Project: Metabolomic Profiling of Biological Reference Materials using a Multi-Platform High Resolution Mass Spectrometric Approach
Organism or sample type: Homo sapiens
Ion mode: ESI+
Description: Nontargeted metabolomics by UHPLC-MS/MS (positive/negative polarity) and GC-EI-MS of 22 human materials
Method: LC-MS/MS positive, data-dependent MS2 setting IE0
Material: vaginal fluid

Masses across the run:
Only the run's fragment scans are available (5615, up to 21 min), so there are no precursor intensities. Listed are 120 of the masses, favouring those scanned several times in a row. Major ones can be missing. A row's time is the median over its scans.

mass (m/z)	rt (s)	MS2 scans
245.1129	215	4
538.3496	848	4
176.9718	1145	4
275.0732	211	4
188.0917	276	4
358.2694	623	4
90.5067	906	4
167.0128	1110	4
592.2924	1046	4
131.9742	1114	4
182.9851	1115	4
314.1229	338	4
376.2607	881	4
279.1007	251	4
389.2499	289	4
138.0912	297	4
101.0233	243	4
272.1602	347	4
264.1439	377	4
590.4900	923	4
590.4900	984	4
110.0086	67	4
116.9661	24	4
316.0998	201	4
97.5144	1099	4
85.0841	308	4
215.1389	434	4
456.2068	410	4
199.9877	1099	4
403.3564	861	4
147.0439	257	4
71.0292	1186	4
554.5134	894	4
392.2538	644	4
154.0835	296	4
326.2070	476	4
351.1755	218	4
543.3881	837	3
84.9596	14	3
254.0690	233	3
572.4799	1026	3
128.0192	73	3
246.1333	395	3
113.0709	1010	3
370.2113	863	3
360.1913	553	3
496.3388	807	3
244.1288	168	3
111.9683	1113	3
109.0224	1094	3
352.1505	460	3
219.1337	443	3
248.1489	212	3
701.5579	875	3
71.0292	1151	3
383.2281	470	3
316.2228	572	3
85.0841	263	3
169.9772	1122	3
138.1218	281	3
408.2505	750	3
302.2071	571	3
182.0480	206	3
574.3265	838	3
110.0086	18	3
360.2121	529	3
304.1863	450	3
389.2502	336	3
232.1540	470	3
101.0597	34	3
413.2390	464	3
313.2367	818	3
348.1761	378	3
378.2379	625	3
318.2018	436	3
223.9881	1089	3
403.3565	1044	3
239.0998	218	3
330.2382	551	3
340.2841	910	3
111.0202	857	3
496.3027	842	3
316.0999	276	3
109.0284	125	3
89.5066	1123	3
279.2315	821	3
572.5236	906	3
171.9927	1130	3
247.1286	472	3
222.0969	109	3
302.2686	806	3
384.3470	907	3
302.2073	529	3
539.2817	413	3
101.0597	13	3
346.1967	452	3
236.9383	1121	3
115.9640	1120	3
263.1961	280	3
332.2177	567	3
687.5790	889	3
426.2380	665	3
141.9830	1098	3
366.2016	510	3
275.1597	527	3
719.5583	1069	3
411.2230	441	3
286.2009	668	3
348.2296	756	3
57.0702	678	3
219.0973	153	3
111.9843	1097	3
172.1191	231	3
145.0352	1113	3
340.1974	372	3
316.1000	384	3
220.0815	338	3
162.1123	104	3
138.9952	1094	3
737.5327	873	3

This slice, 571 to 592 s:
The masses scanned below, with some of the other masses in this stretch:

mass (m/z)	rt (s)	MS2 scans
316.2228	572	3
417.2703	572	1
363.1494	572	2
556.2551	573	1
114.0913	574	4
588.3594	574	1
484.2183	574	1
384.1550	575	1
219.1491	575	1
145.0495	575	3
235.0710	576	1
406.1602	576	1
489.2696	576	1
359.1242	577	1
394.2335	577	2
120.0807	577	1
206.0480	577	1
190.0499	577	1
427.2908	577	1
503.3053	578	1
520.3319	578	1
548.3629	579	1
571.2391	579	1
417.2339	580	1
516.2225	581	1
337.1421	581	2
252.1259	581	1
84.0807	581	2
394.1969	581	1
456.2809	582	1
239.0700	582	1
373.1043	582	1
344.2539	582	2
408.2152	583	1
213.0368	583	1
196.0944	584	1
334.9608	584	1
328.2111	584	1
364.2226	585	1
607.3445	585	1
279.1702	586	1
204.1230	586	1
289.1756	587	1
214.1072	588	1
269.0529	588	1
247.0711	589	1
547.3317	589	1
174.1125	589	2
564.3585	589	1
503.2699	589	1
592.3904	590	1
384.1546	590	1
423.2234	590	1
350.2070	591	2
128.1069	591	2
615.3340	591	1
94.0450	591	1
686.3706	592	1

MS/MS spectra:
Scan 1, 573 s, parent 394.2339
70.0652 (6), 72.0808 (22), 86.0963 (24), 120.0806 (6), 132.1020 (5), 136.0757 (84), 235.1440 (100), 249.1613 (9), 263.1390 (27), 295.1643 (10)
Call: [M+H]+ of C20H31N3O5; a weak lead is Tyr-Leu-Val, CC(C)CC(NC(=O)C(N)Cc1ccc(O)cc1)C(=O)NC(C(=O)O)C(C)C or something close to it.
Peak formulas, by exact mass:
- 70.0652 C4H8N+
- 72.0808 C4H10N+
- 86.0963 C5H12N+
- 120.0806 C8H10N+
- 132.1020 C6H14NO2+
- 136.0757 C8H10NO+
- 235.1440 C13H19N2O2+
- 263.1390 C14H19N2O3+
- 295.1643 C15H23N2O4+ loss of C5H9NO
Possible structures for C20H31N3O5 [M+H]+ (probability):
- Tyr-Leu-Val, CC(C)CC(NC(=O)C(N)Cc1ccc(O)cc1)C(=O)NC(C(=O)O)C(C)C 0.35
- Tyr-Ile-Val, CCC(C)C(NC(=O)C(N)Cc1ccc(O)cc1)C(=O)NC(C(=O)O)C(C)C 0.05
- Tyr-Val-Leu, CC(C)CC(NC(=O)C(NC(=O)C(N)Cc1ccc(O)cc1)C(C)C)C(=O)O 0.04
- none of these 0.56

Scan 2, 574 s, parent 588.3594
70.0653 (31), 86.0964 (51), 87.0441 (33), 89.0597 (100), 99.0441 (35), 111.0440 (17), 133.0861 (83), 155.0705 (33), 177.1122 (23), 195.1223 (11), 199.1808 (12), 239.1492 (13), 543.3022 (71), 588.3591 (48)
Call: Ion formula C26H54NO13+; adduct and structure open.
Peak formulas, by exact mass:
- 87.0441 C4H7O2+
- 89.0597 C4H9O2+
- 99.0441 C5H7O2+
- 111.0440 C6H7O2+
- 133.0861 C6H13O3+
- 155.0705 C8H11O3+
- 177.1122 C8H17O4+
- 195.1223 C8H19O5+
- 239.1492 C10H23O6+
- 543.3022 C24H47O13+ loss of C2H7N
- 588.3591 C26H54NO13+ (precursor)

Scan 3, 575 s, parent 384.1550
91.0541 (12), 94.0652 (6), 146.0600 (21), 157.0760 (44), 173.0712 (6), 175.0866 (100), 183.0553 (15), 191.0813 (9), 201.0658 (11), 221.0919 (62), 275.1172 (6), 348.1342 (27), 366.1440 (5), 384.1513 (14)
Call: C20H22N3O5+; most likely C20H21N3O5 as [M+H]+. No structure assigned. Class: Carboxylic acids and derivatives.
Peak formulas, by exact mass:
- 91.0541 C7H7+
- 94.0652 C6H8N+
- 146.0600 C9H8NO+
- 157.0760 C10H9N2+
- 173.0712 C10H9N2O+
- 175.0866 C10H11N2O+
- 183.0553 C11H7N2O+
- 191.0813 C10H11N2O2+
- 201.0658 C11H9N2O2+
- 221.0919 C11H13N2O3+
- 275.1172 C18H15N2O+
- 348.1342 C20H18N3O3+ loss of 2 H2O
- 366.1440 C20H20N3O4+ loss of H2O
- 384.1513 C20H22N3O5+ (precursor)

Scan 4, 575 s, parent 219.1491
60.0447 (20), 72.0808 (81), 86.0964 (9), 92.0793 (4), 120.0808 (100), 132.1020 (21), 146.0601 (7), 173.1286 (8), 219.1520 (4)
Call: Ion formula C13H19N2O+; adduct and structure open.
Peak formulas, by exact mass:
- 60.0447 C2H6NO+
- 72.0808 C4H10N+
- 86.0964 C5H12N+
- 120.0808 C8H10N+ loss of C5H9NO
- 146.0601 C9H8NO+ loss of C4H11N

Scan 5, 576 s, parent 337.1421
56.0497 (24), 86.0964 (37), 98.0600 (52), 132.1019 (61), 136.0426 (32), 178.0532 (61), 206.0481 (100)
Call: Best ion formula, uncertain: C13H25N2O6S+.
Peak formulas, by exact mass:
- 56.0497 C3H6N+
- 86.0964 C5H12N+
- 98.0600 C5H8NO+
- 132.1019 C6H14NO2+
- 136.0426 C4H10NO2S+
- 178.0532 C6H12NO3S+
- 206.0481 C7H12NO4S+
Possible structures for C13H24N2O6S [M+H]+ (probability):
- CC(=O)NC(CCS(C)(=O)=O)C(=O)NC(CC(C)C)C(=O)O (in silico) 0.10
- CC(C)CC(NC(=O)CNC(=O)C(C)(C)S(C)(=O)=O)C(=O)O 0.05
- none of these 0.85

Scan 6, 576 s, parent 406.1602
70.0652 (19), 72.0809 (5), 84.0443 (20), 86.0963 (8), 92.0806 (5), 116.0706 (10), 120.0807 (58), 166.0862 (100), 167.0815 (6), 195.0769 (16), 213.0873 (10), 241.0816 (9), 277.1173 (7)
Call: Ion formula C19H24N3O7+; adduct and structure open.
Peak formulas, by exact mass:
- 70.0652 C4H8N+
- 72.0809 C4H10N+
- 84.0443 C4H6NO+
- 86.0963 C5H12N+
- 116.0706 C5H10NO2+
- 120.0807 C8H10N+
- 166.0862 C9H12NO2+
- 167.0815 C8H11N2O2+
- 195.0769 C9H11N2O3+
- 213.0873 C9H13N2O4+
- 241.0816 C10H13N2O5+
- 277.1173 C14H17N2O4+

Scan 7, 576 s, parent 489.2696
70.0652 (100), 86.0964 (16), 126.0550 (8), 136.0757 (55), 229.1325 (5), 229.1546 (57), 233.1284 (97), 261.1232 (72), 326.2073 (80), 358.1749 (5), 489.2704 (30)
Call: C25H37N4O6+; most likely C25H36N4O6 as [M+H]+. No structure assigned.
Peak formulas, by exact mass:
- 70.0652 C4H8N+
- 86.0964 C5H12N+
- 126.0550 C6H8NO2+
- 136.0757 C8H10NO+
- 229.1325 C14H17N2O+
- 229.1546 C11H21N2O3+
- 233.1284 C13H17N2O2+
- 261.1232 C14H17N2O3+
- 326.2073 C16H28N3O4+
- 358.1749 C19H24N3O4+
- 489.2704 C25H37N4O6+ (precursor)
Possible structures for C25H36N4O6 [M+H]+ (probability):
- CCC(C)C(NC(=O)C1CCCN1C(=O)C1CCCN1C(=O)C(N)Cc1ccc(O)cc1)C(=O)O (in silico) 0.11
- CC(C)CC(NC(=O)C1CCCN1C(=O)C1CCCN1C(=O)C(N)Cc1ccc(O)cc1)C(=O)O (in silico) 0.04
- none of these 0.85

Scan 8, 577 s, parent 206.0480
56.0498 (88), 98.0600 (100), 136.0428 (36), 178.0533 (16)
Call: Ion formula C7H12NO4S+; adduct and structure open. Class: Carboxylic acids and derivatives.
Peak formulas, by exact mass:
- 56.0498 C3H6N+
- 98.0600 C5H8NO+
- 136.0428 C4H10NO2S+ loss of C3H2O2
- 178.0533 C6H12NO3S+ loss of CO

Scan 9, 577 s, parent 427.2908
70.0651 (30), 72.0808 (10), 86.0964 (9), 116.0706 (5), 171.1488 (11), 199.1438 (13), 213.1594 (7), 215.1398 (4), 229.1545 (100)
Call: C21H39N4O5+; most likely C21H38N4O5 as [M+H]+. No structure assigned.
Peak formulas, by exact mass:
- 70.0651 C4H8N+
- 72.0808 C4H10N+
- 86.0964 C5H12N+
- 116.0706 C5H10NO2+
- 171.1488 C9H19N2O+
- 199.1438 C10H19N2O2+
- 213.1594 C11H21N2O2+
- 215.1398 C10H19N2O3+
- 229.1545 C11H21N2O3+

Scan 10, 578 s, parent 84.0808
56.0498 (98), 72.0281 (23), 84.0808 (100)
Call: Ion formula C5H10N+; adduct and structure open. May be an in-source fragment.
Peak formulas, by exact mass:
- 56.0498 C3H6N+ loss of C2H4
- 84.0808 C5H10N+ (precursor)

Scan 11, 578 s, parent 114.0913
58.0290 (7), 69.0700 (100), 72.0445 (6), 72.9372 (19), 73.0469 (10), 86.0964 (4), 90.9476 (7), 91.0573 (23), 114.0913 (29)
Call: Ion formula C6H12NO+; adduct and structure open.
Peak formulas, by exact mass:
- 58.0290 C2H4NO+ loss of C4H8
- 69.0700 C5H9+ loss of CH3NO
- 72.0445 C3H6NO+ loss of C3H6
- 86.0964 C5H12N+ loss of CO
- 114.0913 C6H12NO+ (precursor)

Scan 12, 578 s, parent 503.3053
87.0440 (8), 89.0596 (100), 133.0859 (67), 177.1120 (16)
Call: C22H46O12, seen as [M+H]+. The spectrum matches undecaethylene glycol, OCCOCCOCCOCCOCCOCCOCCOCCOCCOCCOCCO (MSI level 2).
Peak formulas, by exact mass:
- 87.0440 C4H7O2+
- 89.0596 C4H9O2+
- 133.0859 C6H13O3+
- 177.1120 C8H17O4+

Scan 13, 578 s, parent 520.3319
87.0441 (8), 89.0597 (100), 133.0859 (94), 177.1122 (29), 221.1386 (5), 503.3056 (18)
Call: Comes out with scan 12, and together they fit one molecule, C22H46O12, as [M+H]+ there and [M+NH4]+ here. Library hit: undecaethylene glycol; C22H46O12; [M+NH4]+; OCCOCCOCCOCCOCCOCCOCCOCCOCCOCCOCCO.
Peak formulas, by exact mass:
- 87.0441 C4H7O2+
- 89.0597 C4H9O2+
- 133.0859 C6H13O3+
- 177.1122 C8H17O4+
- 221.1386 C10H21O5+
- 503.3056 C22H47O12+ loss of NH3

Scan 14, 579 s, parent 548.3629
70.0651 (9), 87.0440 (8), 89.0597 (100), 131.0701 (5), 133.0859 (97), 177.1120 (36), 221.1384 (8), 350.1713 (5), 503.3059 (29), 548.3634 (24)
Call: C24H54NO12+; most likely C24H50O12 as [M+NH4]+. No structure assigned.
Peak formulas, by exact mass:
- 87.0440 C4H7O2+
- 89.0597 C4H9O2+
- 131.0701 C6H11O3+
- 133.0859 C6H13O3+
- 177.1120 C8H17O4+
- 221.1384 C10H21O5+
- 503.3059 C22H47O12+ loss of C2H7N
- 548.3634 C24H54NO12+ (precursor)
Possible structures for C24H50O12 [M+NH4]+ (probability):
- CCOCCOCCOCCOCCOCCOCCOCCOCCOCCOCCOCCO (in silico) 0.13
- none of these 0.87

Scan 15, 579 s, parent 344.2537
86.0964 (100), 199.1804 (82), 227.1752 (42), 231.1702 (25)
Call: C17H34N3O4+; most likely C17H33N3O4 as [M+H]+. No structure assigned.
Peak formulas, by exact mass:
- 86.0964 C5H12N+
- 199.1804 C11H23N2O+
- 227.1752 C12H23N2O2+
- 231.1702 C11H23N2O3+
Possible structures for C17H33N3O4 [M+H]+ (probability):
- Ile-Ile-Val, CCC(C)C(N)C(=O)NC(C(=O)NC(C(=O)O)C(C)C)C(C)CC 0.18
- Leu-Ile-Val, CCC(C)C(NC(=O)C(N)CC(C)C)C(=O)NC(C(=O)O)C(C)C 0.07
- Ile-Leu-Val, CCC(C)C(N)C(=O)NC(CC(C)C)C(=O)NC(C(=O)O)C(C)C 0.07
- Leu-Leu-Val, CC(C)CC(N)C(=O)NC(CC(C)C)C(=O)NC(C(=O)O)C(C)C 0.05
- none of these 0.63

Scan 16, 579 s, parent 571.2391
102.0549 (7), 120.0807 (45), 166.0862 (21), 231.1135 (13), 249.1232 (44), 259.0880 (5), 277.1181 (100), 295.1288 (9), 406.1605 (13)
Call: C28H35N4O9+; most likely C28H34N4O9 as [M+H]+. No structure assigned. Class: Polypeptides.
Peak formulas, by exact mass:
- 102.0549 C4H8NO2+
- 120.0807 C8H10N+
- 166.0862 C9H12NO2+
- 231.1135 C13H15N2O2+
- 249.1232 C13H17N2O3+
- 259.0880 C5H15N4O8+
- 277.1181 C14H17N2O4+
- 295.1288 C14H19N2O5+
- 406.1605 C19H24N3O7+
Possible structures for C28H34N4O9 [M+H]+ (probability):
- NC(Cc1ccccc1)C(=O)NC(CCC(=O)O)C(=O)NC(CCC(=O)O)C(=O)NC(Cc1ccccc1)C(=O)O (in silico) 0.15
- none of these 0.85

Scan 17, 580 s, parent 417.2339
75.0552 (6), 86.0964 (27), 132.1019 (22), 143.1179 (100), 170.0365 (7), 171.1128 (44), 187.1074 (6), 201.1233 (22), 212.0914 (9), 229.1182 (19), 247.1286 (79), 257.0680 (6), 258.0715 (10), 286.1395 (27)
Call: C18H33N4O7+; most likely C18H32N4O7 as [M+H]+. No structure assigned.
Peak formulas, by exact mass:
- 75.0552 C2H7N2O+
- 86.0964 C5H12N+
- 132.1019 C6H14NO2+
- 143.1179 C7H15N2O+
- 171.1128 C8H15N2O2+
- 187.1074 C8H15N2O3+
- 201.1233 C9H17N2O3+
- 212.0914 C10H14NO4+
- 229.1182 C10H17N2O4+
- 247.1286 C10H19N2O5+
- 258.0715 C9H12N3O6+
- 286.1395 C12H20N3O5+

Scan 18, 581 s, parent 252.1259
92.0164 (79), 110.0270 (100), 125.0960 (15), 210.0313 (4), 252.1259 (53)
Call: Formula C10H21NO4S ([M+H]+), rings plus double bonds: 1. No structure assigned.
Peak formulas, by exact mass:
- 92.0164 C2H6NOS+
- 110.0270 C2H8NO2S+
- 125.0960 C8H13O+
- 252.1259 C10H22NO4S+ (precursor)

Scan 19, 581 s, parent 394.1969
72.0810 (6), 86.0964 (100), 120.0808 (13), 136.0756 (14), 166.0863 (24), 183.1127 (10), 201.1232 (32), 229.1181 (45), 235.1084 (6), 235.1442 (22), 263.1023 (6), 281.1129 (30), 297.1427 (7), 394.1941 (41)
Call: C19H28N3O6+; most likely C19H27N3O6 as [M+H]+. No structure assigned.
Peak formulas, by exact mass:
- 72.0810 C4H10N+
- 86.0964 C5H12N+
- 120.0808 C8H10N+
- 136.0756 C8H10NO+
- 166.0863 C9H12NO2+
- 183.1127 C9H15N2O2+
- 201.1232 C9H17N2O3+
- 229.1181 C10H17N2O4+
- 235.1084 C12H15N2O3+
- 235.1442 C13H19N2O2+
- 263.1023 C13H15N2O4+
- 281.1129 C13H17N2O5+
- 394.1941 C19H28N3O6+ (precursor)

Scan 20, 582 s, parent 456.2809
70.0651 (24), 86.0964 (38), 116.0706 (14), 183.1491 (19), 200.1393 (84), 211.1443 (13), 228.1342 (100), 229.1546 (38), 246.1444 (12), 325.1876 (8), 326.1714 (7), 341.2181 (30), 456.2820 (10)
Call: C21H38N5O6+; most likely C21H37N5O6 as [M+H]+. No structure assigned.
Peak formulas, by exact mass:
- 70.0651 C4H8N+
- 86.0964 C5H12N+
- 116.0706 C5H10NO2+
- 183.1491 C10H19N2O+
- 200.1393 C9H18N3O2+
- 211.1443 C11H19N2O2+
- 228.1342 C10H18N3O3+
- 229.1546 C11H21N2O3+
- 246.1444 C10H20N3O4+
- 325.1876 C15H25N4O4+
- 326.1714 C15H24N3O5+
- 341.2181 C16H29N4O4+
- 456.2820 C21H38N5O6+ (precursor)

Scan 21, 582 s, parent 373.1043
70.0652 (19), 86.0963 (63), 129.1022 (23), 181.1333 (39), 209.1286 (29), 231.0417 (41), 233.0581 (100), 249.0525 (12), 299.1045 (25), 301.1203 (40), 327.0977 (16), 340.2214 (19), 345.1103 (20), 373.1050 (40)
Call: Losses from the precursor: CO to 345.1103, C2H2O3 to 299.1045. Small ions: 129.1022 C6H13N2O+, 86.0963 C5H12N+, 70.0652 C4H8N+. Often a marker: 86.0963 (leucine or isoleucine immonium), 70.0652 (proline immonium); isomers are possible.

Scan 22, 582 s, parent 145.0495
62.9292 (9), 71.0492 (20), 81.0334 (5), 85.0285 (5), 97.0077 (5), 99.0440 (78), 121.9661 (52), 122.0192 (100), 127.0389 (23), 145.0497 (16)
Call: Ion formula C6H9O4+; adduct and structure open. Some main peaks are unassigned, so the spectrum may be mixed.

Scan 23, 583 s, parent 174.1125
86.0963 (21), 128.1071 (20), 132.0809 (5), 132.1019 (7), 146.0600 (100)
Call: C8H16NO3+; most likely C8H15NO3 as [M+H]+. No structure assigned.

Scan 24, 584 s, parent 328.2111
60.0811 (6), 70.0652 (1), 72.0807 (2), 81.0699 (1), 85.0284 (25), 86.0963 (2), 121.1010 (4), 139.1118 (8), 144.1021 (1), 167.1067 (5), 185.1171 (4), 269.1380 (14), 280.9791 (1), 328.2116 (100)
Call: Lipid: CAR 10:2;O (C17H29NO5, [M+H]+). The places of the oxygens and of any double bond are not determined.
Peak formulas, by exact mass:
- 60.0811 C3H10N+
- 70.0652 C4H8N+
- 72.0807 C4H10N+
- 81.0699 C6H9+
- 85.0284 C4H5O2+
- 86.0963 C5H12N+
- 121.1010 C9H13+
- 139.1118 C9H15O+
- 144.1021 C7H14NO2+
- 167.1067 C10H15O2+
- 185.1171 C10H17O3+
- 269.1380 C14H21O5+ loss of C3H9N
- 328.2116 C17H30NO5+ (precursor)

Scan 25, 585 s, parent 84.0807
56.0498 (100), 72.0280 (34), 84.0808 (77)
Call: Ion formula C5H10N+; adduct and structure open. May be an in-source fragment.
Peak formulas, by exact mass:
- 56.0498 C3H6N+ loss of C2H4
- 84.0808 C5H10N+ (precursor)

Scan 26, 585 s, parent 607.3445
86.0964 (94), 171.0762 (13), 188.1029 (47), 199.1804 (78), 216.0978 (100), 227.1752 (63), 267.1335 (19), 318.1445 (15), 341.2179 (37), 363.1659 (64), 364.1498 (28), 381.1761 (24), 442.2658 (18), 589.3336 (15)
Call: C29H47N6O8+; most likely C29H46N6O8 as [M+H]+. No structure assigned.
Peak formulas, by exact mass:
- 86.0964 C5H12N+
- 171.0762 C7H11N2O3+
- 188.1029 C7H14N3O3+
- 199.1804 C11H23N2O+
- 216.0978 C8H14N3O4+
- 227.1752 C12H23N2O2+
- 267.1335 C13H19N2O4+
- 318.1445 C16H20N3O4+
- 363.1659 C17H23N4O5+
- 364.1498 C17H22N3O6+
- 381.1761 C17H25N4O6+
- 442.2658 C20H36N5O6+
- 589.3336 C29H45N6O7+ loss of H2O

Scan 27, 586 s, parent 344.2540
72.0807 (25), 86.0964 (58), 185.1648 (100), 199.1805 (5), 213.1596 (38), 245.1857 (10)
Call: [M+H]+ of C17H33N3O4; a weak lead is Val-Leu-Ile, CCC(C)C(NC(=O)C(CC(C)C)NC(=O)C(N)C(C)C)C(=O)O or something close to it. Class: Polypeptides.
Peak formulas, by exact mass:
- 72.0807 C4H10N+
- 86.0964 C5H12N+
- 185.1648 C10H21N2O+
- 199.1805 C11H23N2O+
- 213.1596 C11H21N2O2+
- 245.1857 C12H25N2O3+ loss of C5H9NO

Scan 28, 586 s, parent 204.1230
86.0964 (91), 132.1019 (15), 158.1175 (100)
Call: Ion formula C9H18NO4+; adduct and structure open. Class: Carboxylic acids and derivatives.
Peak formulas, by exact mass:
- 86.0964 C5H12N+
- 132.1019 C6H14NO2+ loss of C3H4O2
- 158.1175 C8H16NO2+ loss of CH2O2

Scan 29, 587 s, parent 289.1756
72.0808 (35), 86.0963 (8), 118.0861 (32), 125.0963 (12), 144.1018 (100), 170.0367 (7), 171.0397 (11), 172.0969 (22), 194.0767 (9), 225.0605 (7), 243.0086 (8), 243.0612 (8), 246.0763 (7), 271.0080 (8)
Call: C13H25N2O5+; most likely C13H24N2O5 as [M+H]+. No structure assigned. Class: Carboxylic acids and derivatives.
Peak formulas, by exact mass:
- 72.0808 C4H10N+
- 86.0963 C5H12N+
- 118.0861 C5H12NO2+
- 125.0963 C8H13O+
- 144.1018 C7H14NO2+
- 172.0969 C8H14NO3+

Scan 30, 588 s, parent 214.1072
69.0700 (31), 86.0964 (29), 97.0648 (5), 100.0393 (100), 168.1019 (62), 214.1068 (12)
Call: Ion formula C10H16NO4+; adduct and structure open.
Peak formulas, by exact mass:
- 69.0700 C5H9+
- 86.0964 C5H12N+
- 97.0648 C6H9O+
- 100.0393 C4H6NO2+
- 168.1019 C9H14NO2+ loss of CH2O2
- 214.1068 C10H16NO4+ (precursor)

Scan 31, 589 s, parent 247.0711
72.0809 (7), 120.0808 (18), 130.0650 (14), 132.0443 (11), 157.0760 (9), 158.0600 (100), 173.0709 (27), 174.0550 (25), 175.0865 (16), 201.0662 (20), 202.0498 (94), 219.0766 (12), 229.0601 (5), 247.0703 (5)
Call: C12H11N2O4+; most likely C12H10N2O4 as [M+H]+. No structure assigned.
Peak formulas, by exact mass:
- 130.0650 C9H8N+
- 132.0443 C8H6NO+
- 157.0760 C10H9N2+ loss of C2H2O4
- 158.0600 C10H8NO+ loss of C2H3NO3
- 173.0709 C10H9N2O+ loss of C2H2O3
- 174.0550 C10H8NO2+ loss of C2H3NO2
- 175.0865 C10H11N2O+ loss of C2O3
- 201.0662 C11H9N2O2+ loss of CH2O2
- 202.0498 C11H8NO3+ loss of CH3NO
- 219.0766 C11H11N2O3+ loss of CO
- 229.0601 C12H9N2O3+ loss of H2O
- 247.0703 C12H11N2O4+ (precursor)
Possible structures for C12H10N2O4 [M+H]+ (probability):
- O=C1NC2(C(=O)O)CCC(=O)N2c2ccccc21 0.15
- none of these 0.85

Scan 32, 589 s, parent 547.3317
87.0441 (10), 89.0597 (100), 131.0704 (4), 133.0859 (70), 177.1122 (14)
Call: Likely dodecaethylene glycol, OCCOCCOCCOCCOCCOCCOCCOCCOCCOCCOCCOCCO (C24H50O13, [M+H]+).
Peak formulas, by exact mass:
- 87.0441 C4H7O2+
- 89.0597 C4H9O2+
- 131.0704 C6H11O3+
- 133.0859 C6H13O3+
- 177.1122 C8H17O4+
Possible structures for C24H50O13 [M+H]+ (probability):
- dodecaethylene glycol, OCCOCCOCCOCCOCCOCCOCCOCCOCCOCCOCCOCCO 0.84
- none of these 0.16

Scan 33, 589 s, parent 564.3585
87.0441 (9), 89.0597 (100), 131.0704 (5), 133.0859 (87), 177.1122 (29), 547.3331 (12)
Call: Elutes with scan 32, and together they fit one molecule, C24H50O13, as [M+H]+ there and [M+NH4]+ here. C24H50O13, seen as [M+NH4]+. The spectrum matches dodecaethylene glycol, OCCOCCOCCOCCOCCOCCOCCOCCOCCOCCOCCOCCO (MSI level 2).
Peak formulas, by exact mass:
- 87.0441 C4H7O2+
- 89.0597 C4H9O2+
- 131.0704 C6H11O3+
- 133.0859 C6H13O3+
- 177.1122 C8H17O4+
- 547.3331 C24H51O13+ loss of NH3

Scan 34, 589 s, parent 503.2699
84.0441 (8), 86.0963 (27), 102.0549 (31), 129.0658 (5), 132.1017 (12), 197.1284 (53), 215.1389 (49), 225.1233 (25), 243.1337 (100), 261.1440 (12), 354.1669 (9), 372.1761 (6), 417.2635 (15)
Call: [M+H]+ of C22H38N4O9; a weak lead is CC(C)CC(N)C(=O)NC(CCC(=O)O)C(=O)NC(CCC(=O)O)C(=O)NC(CC(C)C)C(=O)O or something close to it.
Peak formulas, by exact mass:
- 84.0441 C4H6NO+
- 86.0963 C5H12N+
- 102.0549 C4H8NO2+
- 129.0658 C5H9N2O2+
- 132.1017 C6H14NO2+
- 197.1284 C10H17N2O2+
- 215.1389 C10H19N2O3+
- 225.1233 C11H17N2O3+
- 243.1337 C11H19N2O4+
- 261.1440 C11H21N2O5+
- 372.1761 C16H26N3O7+
Possible structures for C22H38N4O9 [M+H]+ (probability):
- CC(C)CC(N)C(=O)NC(CCC(=O)O)C(=O)NC(CCC(=O)O)C(=O)NC(CC(C)C)C(=O)O 0.17
- none of these 0.83

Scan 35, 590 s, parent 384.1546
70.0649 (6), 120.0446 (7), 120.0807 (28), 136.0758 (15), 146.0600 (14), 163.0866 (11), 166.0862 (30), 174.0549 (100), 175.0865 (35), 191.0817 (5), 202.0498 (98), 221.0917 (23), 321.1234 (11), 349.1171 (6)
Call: C20H22N3O5+; most likely C20H21N3O5 as [M+H]+. No structure assigned.
Peak formulas, by exact mass:
- 70.0649 C4H8N+
- 120.0446 C7H6NO+
- 120.0807 C8H10N+
- 136.0758 C8H10NO+
- 146.0600 C9H8NO+
- 163.0866 C9H11N2O+
- 166.0862 C9H12NO2+
- 174.0549 C10H8NO2+
- 175.0865 C10H11N2O+
- 191.0817 C10H11N2O2+
- 202.0498 C11H8NO3+
- 221.0917 C11H13N2O3+
- 321.1234 C19H17N2O3+ loss of CH5NO2
- 349.1171 C20H17N2O4+ loss of H2O + NH3
Possible structures for C20H21N3O5 [M+H]+ (probability):
- NC(CC(=O)c1ccccc1NC=O)C(=O)NC(Cc1ccccc1)C(=O)O 0.39
- Nc1ccccc1C(=O)CC(NC=O)C(=O)NC(Cc1ccccc1)C(=O)O (in silico) 0.04
- none of these 0.57

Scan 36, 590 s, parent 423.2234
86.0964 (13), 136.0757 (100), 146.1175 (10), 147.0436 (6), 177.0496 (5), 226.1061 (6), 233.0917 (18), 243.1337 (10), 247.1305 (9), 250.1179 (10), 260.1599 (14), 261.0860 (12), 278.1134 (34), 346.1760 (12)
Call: C20H31N4O6+; most likely C20H30N4O6 as [M+H]+. No structure assigned.
Peak formulas, by exact mass:
- 86.0964 C5H12N+
- 136.0757 C8H10NO+
- 146.1175 C7H16NO2+
- 147.0436 C9H7O2+
- 177.0496 C5H9N2O5+
- 233.0917 C12H13N2O3+
- 243.1337 C11H19N2O4+
- 250.1179 C12H16N3O3+
- 260.1599 C11H22N3O4+
- 261.0860 C13H13N2O4+
- 278.1134 C13H16N3O4+
- 346.1760 C18H24N3O4+ loss of C2H7NO2
Possible structures for C20H30N4O6 [M+H]+ (probability):
- COC(=O)C(CC(C)C)NC(=O)C(CC(N)=O)NC(=O)C(N)Cc1ccc(O)cc1 (in silico) 0.20
- CCC(C)C(NC(=O)C(CC(N)=O)NC(=O)C(N)Cc1ccc(O)cc1)C(=O)OC (in silico) 0.04
- none of these 0.76

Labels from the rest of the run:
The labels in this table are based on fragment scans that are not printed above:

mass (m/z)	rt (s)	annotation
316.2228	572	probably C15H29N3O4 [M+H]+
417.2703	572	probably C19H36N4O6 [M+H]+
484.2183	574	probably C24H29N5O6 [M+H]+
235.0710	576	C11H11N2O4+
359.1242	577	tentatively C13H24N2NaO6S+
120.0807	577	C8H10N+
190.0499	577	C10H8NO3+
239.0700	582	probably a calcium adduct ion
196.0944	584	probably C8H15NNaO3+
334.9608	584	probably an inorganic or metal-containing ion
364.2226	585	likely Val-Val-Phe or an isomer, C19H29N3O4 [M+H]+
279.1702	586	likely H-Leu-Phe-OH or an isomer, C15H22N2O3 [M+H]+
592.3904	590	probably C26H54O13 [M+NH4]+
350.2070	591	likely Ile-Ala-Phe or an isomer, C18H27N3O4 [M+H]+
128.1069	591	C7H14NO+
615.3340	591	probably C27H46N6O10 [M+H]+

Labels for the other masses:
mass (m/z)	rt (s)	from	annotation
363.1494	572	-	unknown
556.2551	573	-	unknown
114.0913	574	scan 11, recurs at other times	C6H12NO+ (perhaps background, or a peak's tail)
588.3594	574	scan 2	C26H54NO13+
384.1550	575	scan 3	probably C20H21N3O5 [M+H]+
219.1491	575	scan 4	C13H19N2O+
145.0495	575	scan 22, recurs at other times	probably C6H9O4+ (the spectrum may be mixed) (perhaps background, or a peak's tail)
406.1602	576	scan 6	C19H24N3O7+
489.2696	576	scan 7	probably C25H36N4O6 [M+H]+
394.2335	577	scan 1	tentatively Tyr-Leu-Val or an isomer, C20H31N3O5 [M+H]+
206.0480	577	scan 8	C7H12NO4S+
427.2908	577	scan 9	probably C21H38N4O5 [M+H]+
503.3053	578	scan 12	putatively undecaethylene glycol, C22H46O12 [M+H]+, usually a lab contaminant
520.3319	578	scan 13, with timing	probably [M+NH4]+ of the molecule that gives 503.3053 (putatively undecaethylene glycol), usually a lab contaminant
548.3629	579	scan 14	probably C24H50O12 [M+NH4]+
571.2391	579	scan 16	probably C28H34N4O9 [M+H]+
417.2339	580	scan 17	probably C18H32N4O7 [M+H]+
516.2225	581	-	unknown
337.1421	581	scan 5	tentatively C13H25N2O6S+
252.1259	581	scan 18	probably C10H21NO4S [M+H]+
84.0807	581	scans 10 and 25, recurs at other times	C5H10N+ (perhaps background, or a peak's tail)
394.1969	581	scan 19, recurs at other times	probably C19H27N3O6 [M+H]+ (perhaps background, or a peak's tail)
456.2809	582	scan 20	probably C21H37N5O6 [M+H]+
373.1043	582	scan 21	unknown
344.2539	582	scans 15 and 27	tentatively Val-Leu-Ile or an isomer, C17H33N3O4 [M+H]+
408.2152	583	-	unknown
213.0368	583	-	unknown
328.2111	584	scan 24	CAR 10:2;O, C17H29NO5 [M+H]+
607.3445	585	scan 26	probably C29H46N6O8 [M+H]+
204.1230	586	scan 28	C9H18NO4+
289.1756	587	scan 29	probably C13H24N2O5 [M+H]+
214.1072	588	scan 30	C10H16NO4+
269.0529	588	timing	probably [M+Na]+ of the molecule that gives 247.0711 (C12H10N2O4)
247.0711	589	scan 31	probably C12H10N2O4 [M+H]+
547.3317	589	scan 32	likely dodecaethylene glycol, C24H50O13 [M+H]+, usually a lab contaminant
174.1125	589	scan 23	probably C8H15NO3 [M+H]+
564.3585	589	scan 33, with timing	probably [M+NH4]+ of the molecule that gives 547.3317 (likely dodecaethylene glycol), usually a lab contaminant
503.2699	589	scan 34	tentatively CC(C)CC(N)C(=O)NC(CCC(=O)O)C(=O)NC(CCC(=O)O)C(=O)NC(CC(C)C)C(=O)O or an isomer, C22H38N4O9 [M+H]+
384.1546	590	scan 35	probably C20H21N3O5 [M+H]+
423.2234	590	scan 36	probably C20H30N4O6 [M+H]+
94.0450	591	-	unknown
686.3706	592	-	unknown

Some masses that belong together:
- At 578 s, 2 masses probably come from one molecule, putatively undecaethylene glycol (C22H46O12), usually a lab contaminant: 503.3053 [M+H]+ and 520.3319 [M+NH4]+.
- At 589 s, 2 masses probably come from one molecule, C12H10N2O4: 247.0711 [M+H]+ and 269.0529 [M+Na]+.
- At 589 s, 2 masses probably come from one molecule, likely dodecaethylene glycol (C24H50O13), usually a lab contaminant: 547.3317 [M+H]+ and 564.3585 [M+NH4]+.